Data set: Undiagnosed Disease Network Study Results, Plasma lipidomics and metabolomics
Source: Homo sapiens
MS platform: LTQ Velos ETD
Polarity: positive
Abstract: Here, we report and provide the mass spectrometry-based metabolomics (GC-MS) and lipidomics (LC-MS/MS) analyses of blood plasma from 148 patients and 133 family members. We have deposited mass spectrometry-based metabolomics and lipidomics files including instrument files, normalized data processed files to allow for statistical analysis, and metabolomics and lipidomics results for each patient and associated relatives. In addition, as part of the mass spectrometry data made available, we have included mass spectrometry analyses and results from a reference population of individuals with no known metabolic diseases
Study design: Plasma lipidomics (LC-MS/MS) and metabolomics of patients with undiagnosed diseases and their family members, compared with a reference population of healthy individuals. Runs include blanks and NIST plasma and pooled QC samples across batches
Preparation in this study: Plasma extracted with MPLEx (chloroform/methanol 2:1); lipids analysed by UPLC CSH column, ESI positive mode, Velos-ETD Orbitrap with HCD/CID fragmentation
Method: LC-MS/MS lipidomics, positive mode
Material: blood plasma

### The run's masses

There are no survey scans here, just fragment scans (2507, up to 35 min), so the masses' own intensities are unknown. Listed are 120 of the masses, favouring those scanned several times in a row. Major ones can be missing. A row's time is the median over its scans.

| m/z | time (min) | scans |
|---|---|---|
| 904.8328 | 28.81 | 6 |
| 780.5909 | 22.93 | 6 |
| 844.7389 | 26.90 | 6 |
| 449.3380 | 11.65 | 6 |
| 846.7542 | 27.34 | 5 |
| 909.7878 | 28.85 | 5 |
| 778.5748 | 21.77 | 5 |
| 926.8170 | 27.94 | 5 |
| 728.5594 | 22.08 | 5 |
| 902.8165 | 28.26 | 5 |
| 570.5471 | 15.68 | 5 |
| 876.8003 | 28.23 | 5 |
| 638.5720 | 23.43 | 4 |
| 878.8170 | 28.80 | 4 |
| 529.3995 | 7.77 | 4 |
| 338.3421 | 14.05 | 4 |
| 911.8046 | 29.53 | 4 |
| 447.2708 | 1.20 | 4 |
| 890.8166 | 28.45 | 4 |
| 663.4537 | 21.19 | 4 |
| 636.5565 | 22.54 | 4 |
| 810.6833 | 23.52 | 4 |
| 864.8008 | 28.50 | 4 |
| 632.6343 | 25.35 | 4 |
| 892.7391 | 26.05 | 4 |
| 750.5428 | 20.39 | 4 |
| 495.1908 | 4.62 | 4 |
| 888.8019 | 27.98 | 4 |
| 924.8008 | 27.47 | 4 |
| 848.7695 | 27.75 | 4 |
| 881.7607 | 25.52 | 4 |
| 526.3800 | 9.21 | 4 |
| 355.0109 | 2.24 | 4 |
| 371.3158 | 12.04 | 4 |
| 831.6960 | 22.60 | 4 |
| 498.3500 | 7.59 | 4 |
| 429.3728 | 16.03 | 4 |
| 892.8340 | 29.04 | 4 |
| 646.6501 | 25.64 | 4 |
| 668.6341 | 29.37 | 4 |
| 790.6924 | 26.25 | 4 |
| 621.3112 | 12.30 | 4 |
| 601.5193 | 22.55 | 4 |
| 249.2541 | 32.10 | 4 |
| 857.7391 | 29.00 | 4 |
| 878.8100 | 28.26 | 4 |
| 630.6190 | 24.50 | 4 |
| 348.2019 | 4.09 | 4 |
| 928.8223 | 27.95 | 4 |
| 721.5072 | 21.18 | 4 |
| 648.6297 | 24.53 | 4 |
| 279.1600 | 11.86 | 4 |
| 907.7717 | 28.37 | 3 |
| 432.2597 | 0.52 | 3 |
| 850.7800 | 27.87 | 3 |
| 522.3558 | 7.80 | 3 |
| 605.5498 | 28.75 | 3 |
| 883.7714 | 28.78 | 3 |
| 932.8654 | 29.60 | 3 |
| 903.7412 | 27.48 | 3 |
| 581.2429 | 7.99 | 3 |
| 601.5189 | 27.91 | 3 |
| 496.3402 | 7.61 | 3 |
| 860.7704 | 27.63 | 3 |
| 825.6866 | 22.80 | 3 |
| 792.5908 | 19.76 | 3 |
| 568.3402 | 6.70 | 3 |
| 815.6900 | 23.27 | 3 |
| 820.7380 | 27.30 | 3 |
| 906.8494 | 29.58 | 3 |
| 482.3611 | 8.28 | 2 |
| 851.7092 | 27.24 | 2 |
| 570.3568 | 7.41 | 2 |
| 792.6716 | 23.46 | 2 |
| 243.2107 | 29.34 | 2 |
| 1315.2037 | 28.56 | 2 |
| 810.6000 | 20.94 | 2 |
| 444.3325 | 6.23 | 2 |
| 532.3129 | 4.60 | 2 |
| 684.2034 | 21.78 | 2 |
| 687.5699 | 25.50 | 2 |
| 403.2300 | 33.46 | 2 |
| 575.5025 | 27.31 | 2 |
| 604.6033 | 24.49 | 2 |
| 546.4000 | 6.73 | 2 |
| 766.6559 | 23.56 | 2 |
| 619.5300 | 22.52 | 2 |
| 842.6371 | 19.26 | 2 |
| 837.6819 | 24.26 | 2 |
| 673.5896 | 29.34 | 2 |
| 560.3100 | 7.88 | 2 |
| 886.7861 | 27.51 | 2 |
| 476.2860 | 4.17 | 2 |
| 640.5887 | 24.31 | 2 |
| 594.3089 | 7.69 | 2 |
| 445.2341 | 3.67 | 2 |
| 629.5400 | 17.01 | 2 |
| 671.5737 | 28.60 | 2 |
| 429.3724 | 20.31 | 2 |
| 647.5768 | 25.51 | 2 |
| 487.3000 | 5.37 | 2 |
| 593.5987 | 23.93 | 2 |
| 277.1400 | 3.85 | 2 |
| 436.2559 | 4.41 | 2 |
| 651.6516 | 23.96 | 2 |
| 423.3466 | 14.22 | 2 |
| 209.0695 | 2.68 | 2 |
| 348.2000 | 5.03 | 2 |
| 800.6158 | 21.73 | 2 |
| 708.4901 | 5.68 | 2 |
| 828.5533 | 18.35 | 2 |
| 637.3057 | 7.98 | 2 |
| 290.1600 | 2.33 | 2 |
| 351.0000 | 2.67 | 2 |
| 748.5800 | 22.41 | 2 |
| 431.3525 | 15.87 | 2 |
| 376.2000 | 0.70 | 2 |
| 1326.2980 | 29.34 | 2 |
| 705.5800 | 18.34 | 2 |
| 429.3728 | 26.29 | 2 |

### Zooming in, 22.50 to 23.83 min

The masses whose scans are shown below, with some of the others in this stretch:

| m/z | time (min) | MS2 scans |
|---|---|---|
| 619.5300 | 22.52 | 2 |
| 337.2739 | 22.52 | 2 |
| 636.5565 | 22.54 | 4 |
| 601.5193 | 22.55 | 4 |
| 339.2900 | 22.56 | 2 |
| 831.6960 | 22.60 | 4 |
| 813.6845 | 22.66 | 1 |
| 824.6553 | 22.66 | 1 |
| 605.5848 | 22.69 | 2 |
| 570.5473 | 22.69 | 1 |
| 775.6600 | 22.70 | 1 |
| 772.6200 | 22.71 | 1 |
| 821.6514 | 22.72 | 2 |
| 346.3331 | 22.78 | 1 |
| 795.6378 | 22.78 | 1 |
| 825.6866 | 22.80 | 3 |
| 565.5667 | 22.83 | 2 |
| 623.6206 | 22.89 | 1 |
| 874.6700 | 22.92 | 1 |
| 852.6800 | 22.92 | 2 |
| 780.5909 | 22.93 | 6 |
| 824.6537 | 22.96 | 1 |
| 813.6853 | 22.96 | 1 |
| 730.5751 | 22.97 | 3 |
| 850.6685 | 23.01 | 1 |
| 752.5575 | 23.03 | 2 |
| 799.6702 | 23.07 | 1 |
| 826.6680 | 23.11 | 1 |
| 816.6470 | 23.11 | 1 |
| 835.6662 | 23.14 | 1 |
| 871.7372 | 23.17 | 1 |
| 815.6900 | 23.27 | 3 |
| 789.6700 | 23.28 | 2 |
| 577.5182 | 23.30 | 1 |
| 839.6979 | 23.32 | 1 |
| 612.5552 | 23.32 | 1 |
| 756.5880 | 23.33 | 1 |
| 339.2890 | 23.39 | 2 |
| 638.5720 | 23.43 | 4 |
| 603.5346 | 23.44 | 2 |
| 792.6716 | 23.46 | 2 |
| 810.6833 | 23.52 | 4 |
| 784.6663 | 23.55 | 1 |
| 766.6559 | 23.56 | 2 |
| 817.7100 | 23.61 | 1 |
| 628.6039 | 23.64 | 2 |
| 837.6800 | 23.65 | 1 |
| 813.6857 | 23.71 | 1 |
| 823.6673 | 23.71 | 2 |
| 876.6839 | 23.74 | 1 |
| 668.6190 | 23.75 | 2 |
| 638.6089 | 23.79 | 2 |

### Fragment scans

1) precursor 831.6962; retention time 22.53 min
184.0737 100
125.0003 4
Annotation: Ion C47H96N2O7P+, likely [M+H]+ of C47H95N2O7P; structure open. Estimated probability 0.83.
Peaks:
184.0737 C5H15NO4P+

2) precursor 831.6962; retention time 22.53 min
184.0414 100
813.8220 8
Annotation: Best ion formula, uncertain: C47H96N2O7P+. A better scan would help confirm this.

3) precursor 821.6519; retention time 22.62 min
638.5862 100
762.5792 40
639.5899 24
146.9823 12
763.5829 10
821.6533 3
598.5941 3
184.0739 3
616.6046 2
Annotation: Ion C46H91N2NaO6P+, likely [M+Na]+ of C46H91N2O6P; structure open. Estimated probability 0.99. Likely class: Sphingolipids.
Peaks:
821.6533 C46H91N2NaO6P+ (precursor)
762.5792 C43H82NNaO6P+ loss of C3H9N
146.9823 C2H5NaO4P+

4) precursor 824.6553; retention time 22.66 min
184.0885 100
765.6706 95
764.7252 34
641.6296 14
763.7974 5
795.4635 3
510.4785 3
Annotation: Best ion formula, uncertain: C48H91NO7P+. A better scan would help confirm this.

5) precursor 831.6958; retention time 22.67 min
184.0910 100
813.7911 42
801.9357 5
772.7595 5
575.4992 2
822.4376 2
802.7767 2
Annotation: Best ion formula, uncertain: C47H96N2O7P+. Another ion of the same compound would help confirm this.

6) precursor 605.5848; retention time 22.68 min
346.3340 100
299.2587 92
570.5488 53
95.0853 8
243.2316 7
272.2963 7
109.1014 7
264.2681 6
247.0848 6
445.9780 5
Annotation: Likely inorganic or metal-containing ion. A better scan would help confirm this. Estimated probability 0.78.

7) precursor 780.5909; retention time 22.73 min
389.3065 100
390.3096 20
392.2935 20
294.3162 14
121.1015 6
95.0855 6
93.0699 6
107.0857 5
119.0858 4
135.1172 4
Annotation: Ion formula C45H83NO7P+; adduct and structure open. Estimated probability 1.00. Likely class: Glycerophospholipids.
Peaks:
389.3065 C25H41O3+
294.3162 C20H40N+
135.1172 C10H15+
121.1015 C9H13+
119.0858 C9H11+
107.0857 C8H11+
95.0855 C7H11+
93.0699 C7H9+

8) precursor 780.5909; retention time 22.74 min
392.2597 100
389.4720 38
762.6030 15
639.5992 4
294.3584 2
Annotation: Likely the lipid PE 40:3 (C45H84NO8P, [M+H-H2O]+). Estimated probability 0.74.
Peaks:
392.2597 C26H34NO2+

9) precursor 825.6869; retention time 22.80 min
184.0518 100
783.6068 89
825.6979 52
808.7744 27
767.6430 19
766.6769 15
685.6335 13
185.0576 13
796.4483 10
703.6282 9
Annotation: Best ion formula, uncertain: C48H94N2O6P+. A better scan would help confirm this.

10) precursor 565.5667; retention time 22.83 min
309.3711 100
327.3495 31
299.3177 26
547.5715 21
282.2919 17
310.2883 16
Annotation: Ion formula C36H73N2O2+; adduct and structure open. A better scan would help confirm this. Some main peaks are unassigned, so the spectrum may be mixed.

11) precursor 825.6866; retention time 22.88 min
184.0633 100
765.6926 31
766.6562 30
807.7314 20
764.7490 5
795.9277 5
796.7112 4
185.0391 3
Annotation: Likely the lipid SM 43:3;O2 (C48H93N2O6P, [M+H]+). A better scan would help confirm this. Estimated probability 0.78.
Peaks:
184.0633 C11H8N2O+•

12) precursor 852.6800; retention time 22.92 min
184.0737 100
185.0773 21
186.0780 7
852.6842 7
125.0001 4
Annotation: Lipid: PC O-42:4 (C50H94NO7P, [M+H]+). Sum composition; the individual chains are not resolved.
Peaks:
852.6842 C50H95NO7P+ (precursor)
184.0737 C5H15NO4P+
125.0001 C2H6O4P+

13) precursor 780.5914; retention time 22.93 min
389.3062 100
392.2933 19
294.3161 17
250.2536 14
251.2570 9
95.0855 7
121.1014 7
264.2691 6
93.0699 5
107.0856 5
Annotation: Ion formula C45H83NO7P+; adduct and structure open. Estimated probability 1.00. Likely class: Glycerophospholipids.
Peaks:
389.3062 C25H41O3+
294.3161 C20H40N+
264.2691 C18H34N+
250.2536 C17H32N+
121.1014 C9H13+
107.0856 C8H11+
95.0855 C7H11+
93.0699 C7H9+

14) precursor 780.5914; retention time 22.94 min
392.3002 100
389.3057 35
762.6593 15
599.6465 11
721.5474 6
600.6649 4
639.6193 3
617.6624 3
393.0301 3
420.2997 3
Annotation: Ion formula C45H83NO7P+; adduct and structure open. A better scan would help confirm this.

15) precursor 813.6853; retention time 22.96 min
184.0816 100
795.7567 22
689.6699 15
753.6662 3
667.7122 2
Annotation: Best ion formula, uncertain: C47H94N2O6P+.

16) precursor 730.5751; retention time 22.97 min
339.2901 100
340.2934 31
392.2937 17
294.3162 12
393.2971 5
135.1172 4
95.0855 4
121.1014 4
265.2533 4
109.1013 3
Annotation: Ion formula C41H81NO7P+; adduct and structure open. Estimated probability 0.99.
Peaks:
339.2901 C21H39O3+
294.3162 C20H40N+
135.1172 C10H15+

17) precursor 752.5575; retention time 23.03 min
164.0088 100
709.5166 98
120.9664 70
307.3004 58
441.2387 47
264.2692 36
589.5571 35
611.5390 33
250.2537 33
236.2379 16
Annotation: Likely the lipid PE O-36:2 (C41H80NO7P, [M+Na]+). Another ion of the same compound would help confirm this. Estimated probability 0.86.
Peaks:
709.5166 C39H75NaO7P+ loss of C2H5N
611.5390 C39H72NaO3+ loss of C2H8NO4P
589.5571 C39H73O3+ loss of C2H7NNaO4P
441.2387 C21H39NaO6P+
307.3004 C21H39O+
264.2692 C18H34N+
250.2537 C17H32N+
236.2379 C16H30N+
164.0088 C2H8NNaO4P+

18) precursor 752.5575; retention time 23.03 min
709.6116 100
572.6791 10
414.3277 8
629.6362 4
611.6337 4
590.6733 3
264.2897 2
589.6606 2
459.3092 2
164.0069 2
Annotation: Ion formula C41H80NNaO7P+; adduct and structure open. Another ion of the same compound would help confirm this. Some main peaks are unassigned, so the spectrum may be mixed.

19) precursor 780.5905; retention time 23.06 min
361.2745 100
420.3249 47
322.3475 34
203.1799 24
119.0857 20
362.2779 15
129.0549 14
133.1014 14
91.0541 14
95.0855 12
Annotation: Ion formula C45H83NO7P+; adduct and structure open. Estimated probability 1.00.
Peaks:
361.2745 C23H37O3+
322.3475 C22H44N+
203.1799 C15H23+
133.1014 C10H13+
129.0549 C6H9O3+
119.0857 C9H11+
95.0855 C7H11+
91.0541 C7H7+

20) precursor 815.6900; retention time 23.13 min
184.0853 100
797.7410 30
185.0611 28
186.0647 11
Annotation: Tentatively the lipid SM 42:2;O2 (C47H93N2O6P, [M+H]+). What was isolated is the M+2 isotope of that ion. Estimated probability 0.62.

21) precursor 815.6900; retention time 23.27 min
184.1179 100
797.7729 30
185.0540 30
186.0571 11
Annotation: Best ion formula, uncertain: C47H94N2O6P+. What was isolated is the M+2 isotope of that ion.

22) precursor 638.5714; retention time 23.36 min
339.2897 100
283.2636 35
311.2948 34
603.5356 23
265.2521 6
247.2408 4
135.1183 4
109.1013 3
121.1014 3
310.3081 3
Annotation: Lipid: DG 18:1_18:1 (C39H72O5, [M+NH4]+).
Peaks:
603.5356 C39H71O4+ loss of H2O + NH3
339.2897 C21H39O3+
311.2948 C20H39O2+
283.2636 C18H35O2+
265.2521 C18H33O+

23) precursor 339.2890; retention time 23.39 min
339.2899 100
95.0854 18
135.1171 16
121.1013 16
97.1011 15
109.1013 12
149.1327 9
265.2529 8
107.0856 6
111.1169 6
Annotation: Ion formula C21H39O3+; adduct and structure open. May be an in-source fragment. Estimated probability 1.00.
Peaks:
339.2899 C21H39O3+ (precursor)
265.2529 C18H33O+ loss of C3H6O2
149.1327 C11H17+ loss of C10H22O3
135.1171 C10H15+
121.1013 C9H13+
111.1169 C8H15+
109.1013 C8H13+
107.0856 C8H11+
97.1011 C7H13+
95.0854 C7H11+

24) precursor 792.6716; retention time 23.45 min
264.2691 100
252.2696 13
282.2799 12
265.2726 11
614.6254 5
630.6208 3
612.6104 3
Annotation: Likely the lipid HexCer 42:2;O2 (C48H91NO8, [M+H-H2O]+). Estimated probability 0.82.
Peaks:
614.6254 C42H80NO+ loss of C6H10O6
282.2799 C18H36NO+
264.2691 C18H34N+
252.2696 C17H34N+

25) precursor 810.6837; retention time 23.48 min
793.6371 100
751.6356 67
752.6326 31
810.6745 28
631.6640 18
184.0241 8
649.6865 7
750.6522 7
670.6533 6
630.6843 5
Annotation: Best ion formula, uncertain: C48H92NO8+. A better scan would help confirm this.

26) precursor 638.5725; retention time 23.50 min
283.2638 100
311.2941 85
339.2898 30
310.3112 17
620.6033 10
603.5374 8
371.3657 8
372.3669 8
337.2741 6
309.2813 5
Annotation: Level 3: DG 18:1_18:1 | C39H72O5 | [M+NH4]+.
Peaks:
603.5374 C39H71O4+ loss of H2O + NH3
339.2898 C21H39O3+
337.2741 C21H37O3+
311.2941 C20H39O2+
310.3112 C20H40NO+
283.2638 C18H35O2+

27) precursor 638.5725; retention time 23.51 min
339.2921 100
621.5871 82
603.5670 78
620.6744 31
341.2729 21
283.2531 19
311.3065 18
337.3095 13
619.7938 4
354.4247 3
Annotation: Best ion formula, uncertain: C39H76NO5+.

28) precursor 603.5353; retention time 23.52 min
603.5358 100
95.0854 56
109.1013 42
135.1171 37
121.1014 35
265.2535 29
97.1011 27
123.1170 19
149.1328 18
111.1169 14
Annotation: Ion C39H71O4+, likely [M+H-H2O]+ of C39H72O5; structure open. Estimated probability 0.87. Likely class: Glycerolipids.
Peaks:
603.5358 C39H71O4+ (precursor)
265.2535 C18H33O+
149.1328 C11H17+
135.1171 C10H15+
123.1170 C9H15+
121.1014 C9H13+
111.1169 C8H15+
109.1013 C8H13+
97.1011 C7H13+
95.0854 C7H11+

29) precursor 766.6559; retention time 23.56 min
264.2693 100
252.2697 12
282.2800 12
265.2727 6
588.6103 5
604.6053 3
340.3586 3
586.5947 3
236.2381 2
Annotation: Ion C46H88NO7+, likely [M+H-H2O]+ of C46H89NO8; structure open. Estimated probability 0.99. Likely class: Sphingolipids.
Peaks:
588.6103 C40H78NO+ loss of C6H10O6
282.2800 C18H36NO+
264.2693 C18H34N+
252.2697 C17H34N+

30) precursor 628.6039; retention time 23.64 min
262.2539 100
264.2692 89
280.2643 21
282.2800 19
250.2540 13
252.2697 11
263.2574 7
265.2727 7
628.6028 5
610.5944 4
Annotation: [M+H-H2O]+ of Cer 42:3;O2, C42H79NO3 (rule-based lipid annotation).
Peaks:
628.6028 C42H78NO2+ (precursor)
610.5944 C42H76NO+ loss of H2O
282.2800 C18H36NO+
280.2643 C18H34NO+
264.2692 C18H34N+
262.2539 C18H32N+
252.2697 C17H34N+
250.2540 C17H32N+

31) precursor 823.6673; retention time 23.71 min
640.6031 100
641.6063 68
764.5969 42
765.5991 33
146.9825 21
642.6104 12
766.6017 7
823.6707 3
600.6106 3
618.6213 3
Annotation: Ion C46H93N2NaO6P+, likely [M+Na]+ of C46H93N2O6P; structure open. Estimated probability 0.98. Likely class: Sphingolipids.
Peaks:
823.6707 C46H93N2NaO6P+ (precursor)
764.5969 C43H84NNaO6P+ loss of C3H9N
146.9825 C2H5NaO4P+

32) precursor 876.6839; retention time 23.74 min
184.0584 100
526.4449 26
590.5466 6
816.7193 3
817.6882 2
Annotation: Best ion formula, uncertain: C52H95NO7P+. A better scan would help confirm this.

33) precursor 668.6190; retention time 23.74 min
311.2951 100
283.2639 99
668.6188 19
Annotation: Best ion formula, uncertain: C41H82NO5+.
Peaks:
668.6188 C41H82NO5+ (precursor)
311.2951 C20H39O2+
283.2639 C18H35O2+

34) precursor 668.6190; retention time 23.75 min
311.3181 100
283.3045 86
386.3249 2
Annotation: Best ion formula, uncertain: C41H82NO5+. Estimated probability 0.73.

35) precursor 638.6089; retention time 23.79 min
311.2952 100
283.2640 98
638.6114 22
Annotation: Best ion formula, uncertain: C40H80NO4+. Estimated probability 0.85.
Peaks:
638.6114 C40H80NO4+ (precursor)
311.2952 C20H39O2+
283.2640 C18H35O2+

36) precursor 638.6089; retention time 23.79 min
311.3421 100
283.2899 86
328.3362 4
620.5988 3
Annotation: Best ion formula, uncertain: C40H80NO4+. A better scan would help confirm this. Some main peaks are unassigned, so the spectrum may be mixed.

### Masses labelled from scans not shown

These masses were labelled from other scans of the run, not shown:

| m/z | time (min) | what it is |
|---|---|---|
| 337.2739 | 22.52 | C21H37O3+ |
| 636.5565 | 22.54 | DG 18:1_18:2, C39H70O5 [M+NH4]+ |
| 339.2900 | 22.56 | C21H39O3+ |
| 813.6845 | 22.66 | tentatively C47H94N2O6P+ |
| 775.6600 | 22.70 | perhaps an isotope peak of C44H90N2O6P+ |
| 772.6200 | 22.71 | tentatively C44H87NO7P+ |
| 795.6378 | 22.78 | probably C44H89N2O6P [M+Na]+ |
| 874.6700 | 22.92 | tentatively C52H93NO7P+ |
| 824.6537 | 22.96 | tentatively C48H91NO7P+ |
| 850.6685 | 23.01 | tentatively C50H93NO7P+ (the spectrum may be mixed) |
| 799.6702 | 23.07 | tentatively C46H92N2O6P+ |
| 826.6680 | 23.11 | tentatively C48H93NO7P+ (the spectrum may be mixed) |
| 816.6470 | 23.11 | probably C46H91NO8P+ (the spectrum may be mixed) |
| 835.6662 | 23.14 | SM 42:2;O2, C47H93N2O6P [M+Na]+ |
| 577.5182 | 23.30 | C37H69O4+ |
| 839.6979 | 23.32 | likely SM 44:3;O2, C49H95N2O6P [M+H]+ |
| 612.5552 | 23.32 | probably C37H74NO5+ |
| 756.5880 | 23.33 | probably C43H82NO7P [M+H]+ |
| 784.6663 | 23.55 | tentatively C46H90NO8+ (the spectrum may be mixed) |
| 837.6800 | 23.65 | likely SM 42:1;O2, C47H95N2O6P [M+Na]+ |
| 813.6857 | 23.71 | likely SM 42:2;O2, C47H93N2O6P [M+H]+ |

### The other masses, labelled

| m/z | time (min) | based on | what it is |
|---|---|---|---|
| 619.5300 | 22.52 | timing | probably [M+H]+ of the molecule that gives 636.5565 (DG 18:1_18:2) |
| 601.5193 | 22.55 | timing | probably [M+H-H2O]+ of the molecule that gives 636.5565 (DG 18:1_18:2) |
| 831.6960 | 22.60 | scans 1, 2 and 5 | probably C47H95N2O7P [M+H]+ |
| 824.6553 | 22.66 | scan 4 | tentatively C48H91NO7P+ |
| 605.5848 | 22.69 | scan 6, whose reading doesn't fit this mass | unassigned |
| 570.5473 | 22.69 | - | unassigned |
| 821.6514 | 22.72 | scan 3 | probably C46H91N2O6P [M+Na]+ |
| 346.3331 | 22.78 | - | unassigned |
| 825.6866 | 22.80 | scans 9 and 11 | likely SM 43:3;O2, C48H93N2O6P [M+H]+ |
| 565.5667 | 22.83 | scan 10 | probably C36H73N2O2+ (the spectrum may be mixed) |
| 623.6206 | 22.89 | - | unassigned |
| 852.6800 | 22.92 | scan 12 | PC O-42:4, C50H94NO7P [M+H]+ |
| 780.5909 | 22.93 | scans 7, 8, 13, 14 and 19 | likely PE 40:3, C45H84NO8P [M+H-H2O]+ |
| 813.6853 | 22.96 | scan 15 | tentatively C47H94N2O6P+ |
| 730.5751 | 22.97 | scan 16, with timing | probably [M+H]+ of the molecule that gives 752.5575 (likely PE O-36:2) |
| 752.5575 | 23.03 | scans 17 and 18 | likely PE O-36:2, C41H80NO7P [M+Na]+ |
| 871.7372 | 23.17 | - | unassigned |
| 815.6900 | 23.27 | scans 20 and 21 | perhaps an isotope peak of C47H94N2O6P+ |
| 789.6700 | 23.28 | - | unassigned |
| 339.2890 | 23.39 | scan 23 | C21H39O3+ |
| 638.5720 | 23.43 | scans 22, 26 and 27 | DG 18:1_18:1, C39H72O5 [M+NH4]+ |
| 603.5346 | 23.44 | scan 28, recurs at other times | probably C39H72O5 [M+H-H2O]+ (perhaps background, or a peak's tail) |
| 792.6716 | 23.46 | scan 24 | likely HexCer 42:2;O2, C48H91NO8 [M+H-H2O]+ |
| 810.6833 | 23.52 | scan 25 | tentatively C48H92NO8+ |
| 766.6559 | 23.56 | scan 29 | probably C46H89NO8 [M+H-H2O]+ |
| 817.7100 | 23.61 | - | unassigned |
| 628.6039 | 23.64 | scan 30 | Cer 42:3;O2, C42H79NO3 [M+H-H2O]+ |
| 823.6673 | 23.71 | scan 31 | probably C46H93N2O6P [M+Na]+ |
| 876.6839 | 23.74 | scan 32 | tentatively C52H95NO7P+ |
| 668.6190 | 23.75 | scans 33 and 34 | tentatively C41H82NO5+ |
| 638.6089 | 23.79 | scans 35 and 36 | tentatively C40H80NO4+ |

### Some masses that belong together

- At 22.54 min, 3 masses probably come from one molecule, DG 18:1_18:2 (C39H70O5): 636.5565 [M+NH4]+, 619.5300 [M+H]+ and 601.5193 [M+H-H2O]+.
- At 23.03 min, 2 masses probably come from one molecule, likely PE O-36:2 (C41H80NO7P): 752.5575 [M+Na]+ and 730.5751 [M+H]+.